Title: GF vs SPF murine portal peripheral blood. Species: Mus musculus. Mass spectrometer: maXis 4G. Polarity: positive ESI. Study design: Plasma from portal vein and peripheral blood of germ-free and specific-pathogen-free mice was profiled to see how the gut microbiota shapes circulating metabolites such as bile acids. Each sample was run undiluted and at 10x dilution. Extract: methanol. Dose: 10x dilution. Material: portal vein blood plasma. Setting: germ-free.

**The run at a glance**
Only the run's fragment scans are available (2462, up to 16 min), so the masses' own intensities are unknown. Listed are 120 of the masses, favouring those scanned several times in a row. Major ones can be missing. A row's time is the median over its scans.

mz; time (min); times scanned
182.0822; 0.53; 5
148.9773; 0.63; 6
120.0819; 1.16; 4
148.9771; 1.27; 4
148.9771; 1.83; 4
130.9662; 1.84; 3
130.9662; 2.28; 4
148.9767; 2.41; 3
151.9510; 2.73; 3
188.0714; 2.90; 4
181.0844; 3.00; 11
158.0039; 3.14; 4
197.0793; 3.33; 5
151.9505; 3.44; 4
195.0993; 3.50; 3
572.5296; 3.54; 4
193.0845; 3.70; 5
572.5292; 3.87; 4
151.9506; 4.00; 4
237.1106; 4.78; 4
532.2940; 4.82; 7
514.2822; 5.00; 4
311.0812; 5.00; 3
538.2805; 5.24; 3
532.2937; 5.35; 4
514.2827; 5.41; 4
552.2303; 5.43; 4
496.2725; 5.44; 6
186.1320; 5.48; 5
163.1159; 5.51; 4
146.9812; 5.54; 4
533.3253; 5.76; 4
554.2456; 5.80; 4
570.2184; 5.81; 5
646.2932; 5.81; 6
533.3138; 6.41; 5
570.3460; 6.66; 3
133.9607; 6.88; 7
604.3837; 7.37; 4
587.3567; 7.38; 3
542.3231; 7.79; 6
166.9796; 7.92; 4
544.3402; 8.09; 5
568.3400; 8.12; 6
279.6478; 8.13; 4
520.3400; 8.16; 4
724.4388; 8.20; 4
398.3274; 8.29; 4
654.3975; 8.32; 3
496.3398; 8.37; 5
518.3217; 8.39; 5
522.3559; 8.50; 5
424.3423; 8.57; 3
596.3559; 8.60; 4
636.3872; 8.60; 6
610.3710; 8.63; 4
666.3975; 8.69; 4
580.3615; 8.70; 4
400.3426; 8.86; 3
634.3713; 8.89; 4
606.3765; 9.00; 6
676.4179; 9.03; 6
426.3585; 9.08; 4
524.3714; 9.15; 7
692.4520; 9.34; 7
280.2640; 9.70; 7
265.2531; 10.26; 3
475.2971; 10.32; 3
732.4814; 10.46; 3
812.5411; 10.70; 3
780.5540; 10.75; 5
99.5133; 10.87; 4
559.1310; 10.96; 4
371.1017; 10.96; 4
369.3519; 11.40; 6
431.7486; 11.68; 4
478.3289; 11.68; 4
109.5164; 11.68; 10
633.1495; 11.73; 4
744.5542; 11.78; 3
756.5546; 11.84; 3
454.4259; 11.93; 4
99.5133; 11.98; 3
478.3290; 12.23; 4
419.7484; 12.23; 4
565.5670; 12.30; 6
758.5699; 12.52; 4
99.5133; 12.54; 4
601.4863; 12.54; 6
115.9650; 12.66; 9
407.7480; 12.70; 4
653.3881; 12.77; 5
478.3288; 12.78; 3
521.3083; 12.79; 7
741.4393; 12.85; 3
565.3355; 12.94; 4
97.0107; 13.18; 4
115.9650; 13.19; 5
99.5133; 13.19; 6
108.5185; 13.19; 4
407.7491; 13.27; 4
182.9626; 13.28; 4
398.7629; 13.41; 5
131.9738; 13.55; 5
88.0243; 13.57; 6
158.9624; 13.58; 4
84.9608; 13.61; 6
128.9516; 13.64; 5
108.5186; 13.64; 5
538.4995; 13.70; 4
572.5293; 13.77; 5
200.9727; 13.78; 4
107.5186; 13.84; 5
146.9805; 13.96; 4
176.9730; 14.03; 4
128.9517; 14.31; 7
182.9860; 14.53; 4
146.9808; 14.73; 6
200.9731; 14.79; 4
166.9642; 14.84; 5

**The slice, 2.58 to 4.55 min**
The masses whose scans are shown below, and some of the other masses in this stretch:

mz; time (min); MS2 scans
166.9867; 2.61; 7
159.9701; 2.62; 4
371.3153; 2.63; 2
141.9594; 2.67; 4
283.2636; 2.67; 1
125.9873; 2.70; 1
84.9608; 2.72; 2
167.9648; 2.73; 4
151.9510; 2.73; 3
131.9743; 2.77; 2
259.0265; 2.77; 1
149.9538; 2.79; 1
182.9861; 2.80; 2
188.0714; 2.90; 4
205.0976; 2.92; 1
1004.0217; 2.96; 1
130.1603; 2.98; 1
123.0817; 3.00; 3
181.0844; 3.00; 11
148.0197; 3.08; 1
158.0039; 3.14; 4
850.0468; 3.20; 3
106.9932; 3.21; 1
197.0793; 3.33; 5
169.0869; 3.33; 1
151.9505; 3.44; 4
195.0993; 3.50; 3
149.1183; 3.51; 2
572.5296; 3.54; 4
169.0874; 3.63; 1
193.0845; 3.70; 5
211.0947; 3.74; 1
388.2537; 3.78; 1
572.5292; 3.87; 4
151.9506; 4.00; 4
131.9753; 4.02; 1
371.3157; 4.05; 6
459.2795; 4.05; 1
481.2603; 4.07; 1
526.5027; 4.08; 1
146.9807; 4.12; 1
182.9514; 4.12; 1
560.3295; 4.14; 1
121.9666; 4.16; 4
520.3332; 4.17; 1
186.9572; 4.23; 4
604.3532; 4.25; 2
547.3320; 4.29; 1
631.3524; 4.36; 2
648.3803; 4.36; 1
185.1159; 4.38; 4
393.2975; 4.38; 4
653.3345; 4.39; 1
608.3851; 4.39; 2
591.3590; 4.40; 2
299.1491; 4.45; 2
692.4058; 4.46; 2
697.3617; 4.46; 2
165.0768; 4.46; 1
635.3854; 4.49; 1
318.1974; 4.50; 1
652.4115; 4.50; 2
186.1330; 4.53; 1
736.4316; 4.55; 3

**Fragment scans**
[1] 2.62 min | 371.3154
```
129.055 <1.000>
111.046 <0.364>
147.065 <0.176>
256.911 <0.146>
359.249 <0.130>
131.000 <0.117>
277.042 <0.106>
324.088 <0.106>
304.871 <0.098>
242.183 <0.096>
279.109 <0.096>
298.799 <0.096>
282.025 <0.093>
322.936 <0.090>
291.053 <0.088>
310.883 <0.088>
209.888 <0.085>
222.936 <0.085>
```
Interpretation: Peaks explained: 147.065 C6H11O4+, 129.055 C6H9O3+. Ion formula C22H43O4+; adduct and structure open.

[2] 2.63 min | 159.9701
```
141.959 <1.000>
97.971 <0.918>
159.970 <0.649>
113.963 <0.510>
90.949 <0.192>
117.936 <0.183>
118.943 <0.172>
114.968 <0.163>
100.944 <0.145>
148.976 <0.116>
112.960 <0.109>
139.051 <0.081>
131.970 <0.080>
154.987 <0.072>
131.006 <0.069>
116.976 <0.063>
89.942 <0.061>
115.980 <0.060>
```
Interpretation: Reads as inorganic or metal-containing ion.

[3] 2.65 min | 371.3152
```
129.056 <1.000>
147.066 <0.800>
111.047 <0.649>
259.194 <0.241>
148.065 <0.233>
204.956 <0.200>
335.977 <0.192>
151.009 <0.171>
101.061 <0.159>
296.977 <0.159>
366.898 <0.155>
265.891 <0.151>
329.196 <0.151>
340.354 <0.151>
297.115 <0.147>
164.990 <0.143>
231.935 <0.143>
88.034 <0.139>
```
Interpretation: Ion formula C22H43O4+; adduct and structure open. Some main peaks are unassigned, so the spectrum may be mixed.

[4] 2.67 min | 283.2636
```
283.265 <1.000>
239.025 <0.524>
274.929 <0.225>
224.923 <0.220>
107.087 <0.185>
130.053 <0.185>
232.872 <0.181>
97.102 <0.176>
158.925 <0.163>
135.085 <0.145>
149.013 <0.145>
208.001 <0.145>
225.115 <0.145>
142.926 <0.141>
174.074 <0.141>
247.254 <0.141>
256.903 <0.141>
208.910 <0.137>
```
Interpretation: Fragment formulas: 107.087 C8H11+, 97.102 C7H13+. Best ion formula, uncertain: C18H35O2+. Some main peaks are unassigned, so the spectrum may be mixed.

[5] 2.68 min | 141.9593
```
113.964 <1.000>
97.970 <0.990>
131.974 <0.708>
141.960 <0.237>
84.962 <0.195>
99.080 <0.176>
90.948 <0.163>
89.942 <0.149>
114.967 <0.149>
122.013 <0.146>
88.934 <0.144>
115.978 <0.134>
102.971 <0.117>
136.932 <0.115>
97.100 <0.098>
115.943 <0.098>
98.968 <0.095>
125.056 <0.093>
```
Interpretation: Reads as inorganic or metal-containing ion.

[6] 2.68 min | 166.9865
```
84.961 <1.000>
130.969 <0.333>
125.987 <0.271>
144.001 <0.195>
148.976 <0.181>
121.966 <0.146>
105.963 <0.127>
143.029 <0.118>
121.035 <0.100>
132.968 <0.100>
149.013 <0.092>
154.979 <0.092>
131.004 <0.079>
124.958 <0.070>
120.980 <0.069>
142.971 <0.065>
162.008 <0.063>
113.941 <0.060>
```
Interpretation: Reads as inorganic or metal-containing ion.

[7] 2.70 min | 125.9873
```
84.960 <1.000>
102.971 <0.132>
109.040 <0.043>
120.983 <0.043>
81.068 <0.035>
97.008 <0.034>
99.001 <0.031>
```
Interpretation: Probably not a sample metabolite as such: calcium adduct ion, CaC3H4NO2+.

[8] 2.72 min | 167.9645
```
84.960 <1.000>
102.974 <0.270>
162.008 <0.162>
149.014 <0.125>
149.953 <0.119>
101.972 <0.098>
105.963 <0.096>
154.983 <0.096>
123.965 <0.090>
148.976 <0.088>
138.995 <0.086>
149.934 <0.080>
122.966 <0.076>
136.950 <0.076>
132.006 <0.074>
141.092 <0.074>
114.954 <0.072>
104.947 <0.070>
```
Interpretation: Reads as inorganic or metal-containing ion. This scan alone may not settle the call.

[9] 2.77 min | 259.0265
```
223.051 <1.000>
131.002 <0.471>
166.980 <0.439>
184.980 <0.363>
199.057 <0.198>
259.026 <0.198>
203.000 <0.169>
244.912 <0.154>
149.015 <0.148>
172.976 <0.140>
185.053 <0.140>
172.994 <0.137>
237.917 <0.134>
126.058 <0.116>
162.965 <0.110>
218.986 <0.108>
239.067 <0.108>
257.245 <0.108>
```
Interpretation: Neutral losses: HCl to 223.051. Best ion formula, uncertain: C13H8ClN2O2+.

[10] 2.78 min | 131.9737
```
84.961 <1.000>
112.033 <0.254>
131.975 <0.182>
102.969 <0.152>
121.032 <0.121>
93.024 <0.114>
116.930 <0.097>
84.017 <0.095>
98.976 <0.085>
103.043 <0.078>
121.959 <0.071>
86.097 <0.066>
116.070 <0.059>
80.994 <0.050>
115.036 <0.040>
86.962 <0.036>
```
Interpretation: Reads as inorganic or metal-containing ion. This scan alone may not settle the call.

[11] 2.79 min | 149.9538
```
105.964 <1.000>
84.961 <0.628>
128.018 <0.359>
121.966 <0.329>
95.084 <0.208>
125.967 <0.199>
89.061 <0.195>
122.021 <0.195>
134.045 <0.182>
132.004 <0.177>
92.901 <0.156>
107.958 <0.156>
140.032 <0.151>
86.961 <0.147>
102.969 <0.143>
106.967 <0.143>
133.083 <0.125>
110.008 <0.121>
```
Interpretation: Reads as inorganic or metal-containing ion. This scan alone may not settle the call.

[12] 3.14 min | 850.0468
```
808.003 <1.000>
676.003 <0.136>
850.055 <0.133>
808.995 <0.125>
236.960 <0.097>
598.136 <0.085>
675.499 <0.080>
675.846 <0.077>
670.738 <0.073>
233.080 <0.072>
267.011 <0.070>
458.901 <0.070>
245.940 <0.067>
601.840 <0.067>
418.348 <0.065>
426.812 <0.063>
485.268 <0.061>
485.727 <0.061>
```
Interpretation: Neutral losses: C3H6 to 808.003. Formula: undetermined. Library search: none.

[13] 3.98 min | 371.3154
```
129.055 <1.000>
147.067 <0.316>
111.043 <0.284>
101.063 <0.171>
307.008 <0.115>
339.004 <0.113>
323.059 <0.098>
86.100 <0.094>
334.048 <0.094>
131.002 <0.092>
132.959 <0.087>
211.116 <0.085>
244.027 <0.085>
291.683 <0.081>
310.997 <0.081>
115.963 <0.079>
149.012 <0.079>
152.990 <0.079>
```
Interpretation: Ion formula C22H43O4+; adduct and structure open.

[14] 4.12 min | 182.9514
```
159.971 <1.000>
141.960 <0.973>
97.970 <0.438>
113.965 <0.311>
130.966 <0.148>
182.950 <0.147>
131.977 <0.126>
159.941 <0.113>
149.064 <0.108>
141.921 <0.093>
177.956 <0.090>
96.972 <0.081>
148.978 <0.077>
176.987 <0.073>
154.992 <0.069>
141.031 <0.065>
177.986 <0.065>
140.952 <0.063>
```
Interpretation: Reads as inorganic or metal-containing ion.

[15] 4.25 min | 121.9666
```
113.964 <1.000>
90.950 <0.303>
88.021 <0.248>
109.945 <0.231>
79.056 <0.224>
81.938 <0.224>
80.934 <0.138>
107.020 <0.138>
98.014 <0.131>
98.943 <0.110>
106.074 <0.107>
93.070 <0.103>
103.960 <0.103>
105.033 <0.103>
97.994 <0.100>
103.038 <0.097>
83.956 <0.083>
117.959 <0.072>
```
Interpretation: Reads as inorganic or metal-containing ion. This scan alone may not settle the call.

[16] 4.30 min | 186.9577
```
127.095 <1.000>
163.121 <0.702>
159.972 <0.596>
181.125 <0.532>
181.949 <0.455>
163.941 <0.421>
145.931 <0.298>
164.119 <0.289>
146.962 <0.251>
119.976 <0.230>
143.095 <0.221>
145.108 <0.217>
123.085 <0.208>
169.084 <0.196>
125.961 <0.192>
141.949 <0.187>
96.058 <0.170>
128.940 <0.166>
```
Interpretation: Formula: undetermined. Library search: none.

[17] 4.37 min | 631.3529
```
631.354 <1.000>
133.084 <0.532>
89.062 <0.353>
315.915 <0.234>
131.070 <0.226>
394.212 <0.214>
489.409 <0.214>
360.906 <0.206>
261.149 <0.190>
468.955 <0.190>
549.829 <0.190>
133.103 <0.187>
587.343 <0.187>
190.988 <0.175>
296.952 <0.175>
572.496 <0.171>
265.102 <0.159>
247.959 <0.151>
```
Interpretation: Best ion formula, uncertain: C28H55O15+. This scan alone may not settle the call. Some main peaks are unassigned, so the spectrum may be mixed.

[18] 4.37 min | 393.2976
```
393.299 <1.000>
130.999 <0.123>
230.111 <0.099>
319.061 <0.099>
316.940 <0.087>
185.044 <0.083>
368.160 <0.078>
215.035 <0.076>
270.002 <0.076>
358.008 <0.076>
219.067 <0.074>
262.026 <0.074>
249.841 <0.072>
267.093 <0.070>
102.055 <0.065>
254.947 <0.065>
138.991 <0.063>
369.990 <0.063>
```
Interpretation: Ion formula C22H42NaO4+; adduct and structure open. This ion alone may not settle the call.

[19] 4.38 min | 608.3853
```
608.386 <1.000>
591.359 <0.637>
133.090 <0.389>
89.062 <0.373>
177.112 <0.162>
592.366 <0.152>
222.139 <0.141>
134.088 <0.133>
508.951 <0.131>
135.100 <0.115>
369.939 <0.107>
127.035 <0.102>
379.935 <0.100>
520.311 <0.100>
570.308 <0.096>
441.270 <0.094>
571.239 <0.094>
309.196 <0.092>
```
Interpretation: Ion formula C26H58NO14+; adduct and structure open. This scan alone may not settle the call.

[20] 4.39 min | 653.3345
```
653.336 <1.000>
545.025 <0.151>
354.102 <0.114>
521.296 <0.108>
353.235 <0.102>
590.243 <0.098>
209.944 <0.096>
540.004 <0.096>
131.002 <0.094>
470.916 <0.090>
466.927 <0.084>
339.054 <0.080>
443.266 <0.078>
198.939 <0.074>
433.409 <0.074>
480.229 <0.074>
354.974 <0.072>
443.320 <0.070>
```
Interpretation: Neutral losses: C5H8O4 to 521.296. Best ion formula, uncertain: C28H54NaO15+. This ion alone may not settle the call.

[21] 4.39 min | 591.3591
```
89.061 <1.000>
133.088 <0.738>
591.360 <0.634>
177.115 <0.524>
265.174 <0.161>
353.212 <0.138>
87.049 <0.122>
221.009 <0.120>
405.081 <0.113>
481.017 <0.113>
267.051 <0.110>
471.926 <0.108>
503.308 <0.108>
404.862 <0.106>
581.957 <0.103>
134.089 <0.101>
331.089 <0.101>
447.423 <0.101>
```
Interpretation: Best ion formula, uncertain: C26H55O14+. This scan alone may not settle the call. Some main peaks are unassigned, so the spectrum may be mixed.

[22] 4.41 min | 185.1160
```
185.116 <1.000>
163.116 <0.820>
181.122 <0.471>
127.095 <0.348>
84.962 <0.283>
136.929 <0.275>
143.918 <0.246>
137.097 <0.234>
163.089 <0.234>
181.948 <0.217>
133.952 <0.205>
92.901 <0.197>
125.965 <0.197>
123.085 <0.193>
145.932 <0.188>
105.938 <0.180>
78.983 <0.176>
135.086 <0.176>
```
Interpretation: Formula: undetermined. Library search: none.

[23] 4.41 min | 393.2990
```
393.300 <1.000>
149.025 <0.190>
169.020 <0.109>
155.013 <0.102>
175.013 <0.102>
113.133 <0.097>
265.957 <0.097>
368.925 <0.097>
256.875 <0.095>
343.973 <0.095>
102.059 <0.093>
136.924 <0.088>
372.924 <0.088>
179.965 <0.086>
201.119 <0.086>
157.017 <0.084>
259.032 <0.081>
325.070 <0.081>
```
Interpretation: Ion formula C22H42NaO4+; adduct and structure open. This ion alone may not settle the call.

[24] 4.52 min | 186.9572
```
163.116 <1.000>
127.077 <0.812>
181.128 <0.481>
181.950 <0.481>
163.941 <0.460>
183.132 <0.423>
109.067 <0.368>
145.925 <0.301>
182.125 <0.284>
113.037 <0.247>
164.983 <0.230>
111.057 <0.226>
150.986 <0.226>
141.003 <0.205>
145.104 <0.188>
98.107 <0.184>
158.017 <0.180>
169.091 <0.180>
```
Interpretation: Formula: undetermined. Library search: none.

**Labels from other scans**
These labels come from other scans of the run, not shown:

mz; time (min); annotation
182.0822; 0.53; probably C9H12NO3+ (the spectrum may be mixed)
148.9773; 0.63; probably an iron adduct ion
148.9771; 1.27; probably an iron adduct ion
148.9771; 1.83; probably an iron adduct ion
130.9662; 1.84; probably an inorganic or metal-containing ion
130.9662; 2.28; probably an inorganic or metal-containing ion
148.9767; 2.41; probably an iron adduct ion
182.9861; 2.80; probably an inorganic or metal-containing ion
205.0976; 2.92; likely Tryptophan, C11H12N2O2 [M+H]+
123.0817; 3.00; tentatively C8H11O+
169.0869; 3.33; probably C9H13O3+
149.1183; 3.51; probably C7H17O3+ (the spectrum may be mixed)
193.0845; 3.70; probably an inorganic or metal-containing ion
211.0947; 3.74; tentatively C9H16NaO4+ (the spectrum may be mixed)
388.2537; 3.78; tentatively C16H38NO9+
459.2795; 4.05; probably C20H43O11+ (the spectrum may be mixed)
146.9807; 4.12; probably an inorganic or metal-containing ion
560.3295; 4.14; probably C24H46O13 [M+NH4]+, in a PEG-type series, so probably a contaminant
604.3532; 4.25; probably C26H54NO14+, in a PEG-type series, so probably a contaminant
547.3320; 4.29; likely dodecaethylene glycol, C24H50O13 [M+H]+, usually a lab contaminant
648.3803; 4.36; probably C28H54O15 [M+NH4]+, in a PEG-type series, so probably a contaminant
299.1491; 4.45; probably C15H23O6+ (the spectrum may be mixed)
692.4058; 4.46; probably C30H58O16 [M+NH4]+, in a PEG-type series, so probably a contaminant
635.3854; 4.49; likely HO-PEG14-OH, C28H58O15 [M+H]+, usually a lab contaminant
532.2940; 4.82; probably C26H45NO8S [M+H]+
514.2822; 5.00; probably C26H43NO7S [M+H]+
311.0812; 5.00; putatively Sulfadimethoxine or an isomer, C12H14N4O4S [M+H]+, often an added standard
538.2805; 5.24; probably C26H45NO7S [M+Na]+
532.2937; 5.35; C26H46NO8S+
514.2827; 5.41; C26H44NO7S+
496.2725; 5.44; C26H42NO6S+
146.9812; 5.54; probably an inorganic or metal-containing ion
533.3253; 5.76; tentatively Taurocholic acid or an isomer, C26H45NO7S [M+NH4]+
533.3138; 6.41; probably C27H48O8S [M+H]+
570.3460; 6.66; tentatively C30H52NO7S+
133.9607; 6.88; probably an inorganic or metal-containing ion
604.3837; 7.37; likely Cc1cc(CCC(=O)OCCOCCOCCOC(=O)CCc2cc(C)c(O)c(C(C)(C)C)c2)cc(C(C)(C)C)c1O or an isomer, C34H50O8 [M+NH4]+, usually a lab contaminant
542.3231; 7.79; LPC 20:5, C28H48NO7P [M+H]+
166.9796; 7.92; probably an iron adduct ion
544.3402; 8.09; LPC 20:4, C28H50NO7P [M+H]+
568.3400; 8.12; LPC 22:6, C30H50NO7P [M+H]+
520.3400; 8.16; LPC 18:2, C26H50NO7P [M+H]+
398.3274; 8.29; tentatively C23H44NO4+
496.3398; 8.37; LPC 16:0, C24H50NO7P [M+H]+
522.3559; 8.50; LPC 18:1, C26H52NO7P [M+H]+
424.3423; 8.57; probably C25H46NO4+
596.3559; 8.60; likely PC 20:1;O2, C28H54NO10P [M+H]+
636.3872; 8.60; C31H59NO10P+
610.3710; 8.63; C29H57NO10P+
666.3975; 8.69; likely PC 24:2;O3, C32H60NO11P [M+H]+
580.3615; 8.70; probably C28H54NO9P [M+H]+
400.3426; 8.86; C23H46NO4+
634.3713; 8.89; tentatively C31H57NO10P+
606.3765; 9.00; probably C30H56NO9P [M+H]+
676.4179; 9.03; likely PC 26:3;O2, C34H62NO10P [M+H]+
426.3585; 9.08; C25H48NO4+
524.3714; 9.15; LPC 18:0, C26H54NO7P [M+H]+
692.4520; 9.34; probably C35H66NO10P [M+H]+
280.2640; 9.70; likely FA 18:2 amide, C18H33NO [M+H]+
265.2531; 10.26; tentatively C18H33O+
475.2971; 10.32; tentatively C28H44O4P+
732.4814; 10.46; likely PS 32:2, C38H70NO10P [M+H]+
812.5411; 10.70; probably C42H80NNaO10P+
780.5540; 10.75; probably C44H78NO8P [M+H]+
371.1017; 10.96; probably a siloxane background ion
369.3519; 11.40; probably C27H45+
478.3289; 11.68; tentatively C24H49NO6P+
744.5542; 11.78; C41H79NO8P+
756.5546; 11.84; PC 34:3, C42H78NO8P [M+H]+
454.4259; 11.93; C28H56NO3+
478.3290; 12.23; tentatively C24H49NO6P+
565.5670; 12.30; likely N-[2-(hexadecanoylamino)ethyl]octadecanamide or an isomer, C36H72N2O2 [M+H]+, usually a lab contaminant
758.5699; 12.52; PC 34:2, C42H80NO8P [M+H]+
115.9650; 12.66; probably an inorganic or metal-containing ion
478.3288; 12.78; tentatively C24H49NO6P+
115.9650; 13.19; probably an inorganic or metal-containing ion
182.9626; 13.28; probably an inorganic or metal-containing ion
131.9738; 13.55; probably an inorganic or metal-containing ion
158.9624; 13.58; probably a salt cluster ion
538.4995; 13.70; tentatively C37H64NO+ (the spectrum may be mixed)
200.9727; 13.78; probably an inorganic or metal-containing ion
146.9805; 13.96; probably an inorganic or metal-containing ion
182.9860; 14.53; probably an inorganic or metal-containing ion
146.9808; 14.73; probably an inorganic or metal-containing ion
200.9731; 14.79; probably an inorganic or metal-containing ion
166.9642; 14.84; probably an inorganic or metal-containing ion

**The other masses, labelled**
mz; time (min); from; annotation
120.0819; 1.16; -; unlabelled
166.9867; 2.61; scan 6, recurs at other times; probably an inorganic or metal-containing ion (perhaps background, or a peak's tail)
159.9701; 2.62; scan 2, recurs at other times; probably an inorganic or metal-containing ion (perhaps background, or a peak's tail)
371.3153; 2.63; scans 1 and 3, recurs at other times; C22H43O4+ (perhaps background, or a peak's tail)
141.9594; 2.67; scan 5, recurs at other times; probably an inorganic or metal-containing ion (perhaps background, or a peak's tail)
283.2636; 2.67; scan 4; tentatively C18H35O2+ (the spectrum may be mixed)
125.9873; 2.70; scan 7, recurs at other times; probably a calcium adduct ion (perhaps background, or a peak's tail)
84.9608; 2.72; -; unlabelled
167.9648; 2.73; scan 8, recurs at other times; probably an inorganic or metal-containing ion (perhaps background, or a peak's tail)
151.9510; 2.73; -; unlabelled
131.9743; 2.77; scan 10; probably an inorganic or metal-containing ion
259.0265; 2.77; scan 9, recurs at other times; tentatively C13H8ClN2O2+ (perhaps background, or a peak's tail)
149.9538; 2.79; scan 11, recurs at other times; probably an inorganic or metal-containing ion (perhaps background, or a peak's tail)
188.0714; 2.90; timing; probably [M+H-NH3]+ of the molecule that gives 205.0976 (likely Tryptophan)
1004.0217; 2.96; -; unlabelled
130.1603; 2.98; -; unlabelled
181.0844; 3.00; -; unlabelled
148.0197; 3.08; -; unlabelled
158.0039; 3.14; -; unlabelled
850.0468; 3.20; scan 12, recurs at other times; unlabelled (perhaps background, or a peak's tail)
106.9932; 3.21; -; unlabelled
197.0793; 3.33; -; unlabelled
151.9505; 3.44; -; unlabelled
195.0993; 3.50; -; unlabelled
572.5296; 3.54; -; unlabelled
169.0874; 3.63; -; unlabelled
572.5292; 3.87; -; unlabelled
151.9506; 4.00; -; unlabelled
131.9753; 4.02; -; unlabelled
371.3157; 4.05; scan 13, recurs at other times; C22H43O4+ (perhaps background, or a peak's tail)
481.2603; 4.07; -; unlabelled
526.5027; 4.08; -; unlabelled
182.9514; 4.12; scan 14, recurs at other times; probably an inorganic or metal-containing ion (perhaps background, or a peak's tail)
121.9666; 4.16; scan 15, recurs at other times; probably an inorganic or metal-containing ion (perhaps background, or a peak's tail)
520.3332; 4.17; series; likely a PEG-type polymer or detergent, in a series 44.026 Da apart in neutral mass
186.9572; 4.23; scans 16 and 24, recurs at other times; unlabelled (perhaps background, or a peak's tail)
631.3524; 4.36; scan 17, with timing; probably [M+H]+ of the molecule that gives 648.3803 (C28H54O15), in a PEG-type series, so probably a contaminant
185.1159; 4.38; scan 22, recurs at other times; unlabelled (perhaps background, or a peak's tail)
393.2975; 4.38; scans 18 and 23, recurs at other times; probably C22H42NaO4+ (perhaps background, or a peak's tail)
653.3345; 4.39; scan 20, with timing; probably [M+Na]+ of the molecule that gives 648.3803 (C28H54O15), in a PEG-type series, so probably a contaminant
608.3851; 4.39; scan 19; probably C26H58NO14+, in a PEG-type series, so probably a contaminant
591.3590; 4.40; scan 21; tentatively C26H55O14+ (the spectrum may be mixed)
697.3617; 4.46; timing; probably [M+Na]+ of the molecule that gives 692.4058 (C30H58O16), in a PEG-type series, so probably a contaminant
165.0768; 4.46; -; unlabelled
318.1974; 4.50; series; likely a PEG-type polymer or detergent, in a series 44.026 Da apart in neutral mass
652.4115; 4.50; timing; probably [M+NH4]+ of the molecule that gives 635.3854 (likely HO-PEG14-OH), usually a lab contaminant
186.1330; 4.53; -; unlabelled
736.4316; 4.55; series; likely a PEG-type polymer or detergent, in a series 44.026 Da apart in neutral mass
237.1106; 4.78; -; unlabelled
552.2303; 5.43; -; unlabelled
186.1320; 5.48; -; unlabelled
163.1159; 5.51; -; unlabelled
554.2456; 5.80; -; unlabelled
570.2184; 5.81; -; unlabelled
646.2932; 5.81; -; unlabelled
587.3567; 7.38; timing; probably [M+H]+ of the molecule that gives 604.3837 (C34H50O8), usually a lab contaminant
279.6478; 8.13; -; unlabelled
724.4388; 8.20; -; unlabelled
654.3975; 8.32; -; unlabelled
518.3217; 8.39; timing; probably [M+Na]+ of the molecule that gives 496.3398 (LPC 16:0)
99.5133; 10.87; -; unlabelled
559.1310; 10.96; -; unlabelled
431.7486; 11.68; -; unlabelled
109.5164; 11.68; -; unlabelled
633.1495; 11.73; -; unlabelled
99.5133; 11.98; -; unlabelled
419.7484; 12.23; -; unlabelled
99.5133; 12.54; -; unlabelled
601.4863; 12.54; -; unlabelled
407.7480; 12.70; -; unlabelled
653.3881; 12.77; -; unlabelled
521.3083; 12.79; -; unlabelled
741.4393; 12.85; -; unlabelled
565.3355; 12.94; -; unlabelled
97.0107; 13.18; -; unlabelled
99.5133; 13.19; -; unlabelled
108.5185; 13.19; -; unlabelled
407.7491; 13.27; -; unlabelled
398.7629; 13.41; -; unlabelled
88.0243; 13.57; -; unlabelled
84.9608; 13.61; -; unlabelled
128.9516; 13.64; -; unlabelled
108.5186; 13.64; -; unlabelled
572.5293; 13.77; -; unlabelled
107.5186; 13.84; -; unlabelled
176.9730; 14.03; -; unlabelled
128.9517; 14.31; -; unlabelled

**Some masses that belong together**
- At 2.92 min, 2 masses probably come from one molecule, likely Tryptophan (C11H12N2O2): 205.0976 [M+H]+ and 188.0714 [M+H-NH3]+.
- At 4.36 min, 3 masses probably come from one molecule, C28H54O15, in a PEG-type series, so probably a contaminant: 648.3803 [M+NH4]+, 631.3524 [M+H]+ and 653.3345 [M+Na]+.
- At 4.46 min, 2 masses probably come from one molecule, C30H58O16, in a PEG-type series, so probably a contaminant: 692.4058 [M+NH4]+ and 697.3617 [M+Na]+.
- At 4.49 min, 2 masses probably come from one molecule, likely HO-PEG14-OH (C28H58O15), usually a lab contaminant: 635.3854 [M+H]+ and 652.4115 [M+NH4]+.
- At 7.37 min, 2 masses probably come from one molecule, likely Cc1cc(CCC(=O)OCCOCCOCCOC(=O)CCc2cc(C)c(O)c(C(C)(C)C)c2)cc(C(C)(C)C)c1O or an isomer (C34H50O8), usually a lab contaminant: 604.3837 [M+NH4]+ and 587.3567 [M+H]+.
- At 8.37 min, 2 masses probably come from one molecule, LPC 16:0 (C24H50NO7P): 496.3398 [M+H]+ and 518.3217 [M+Na]+.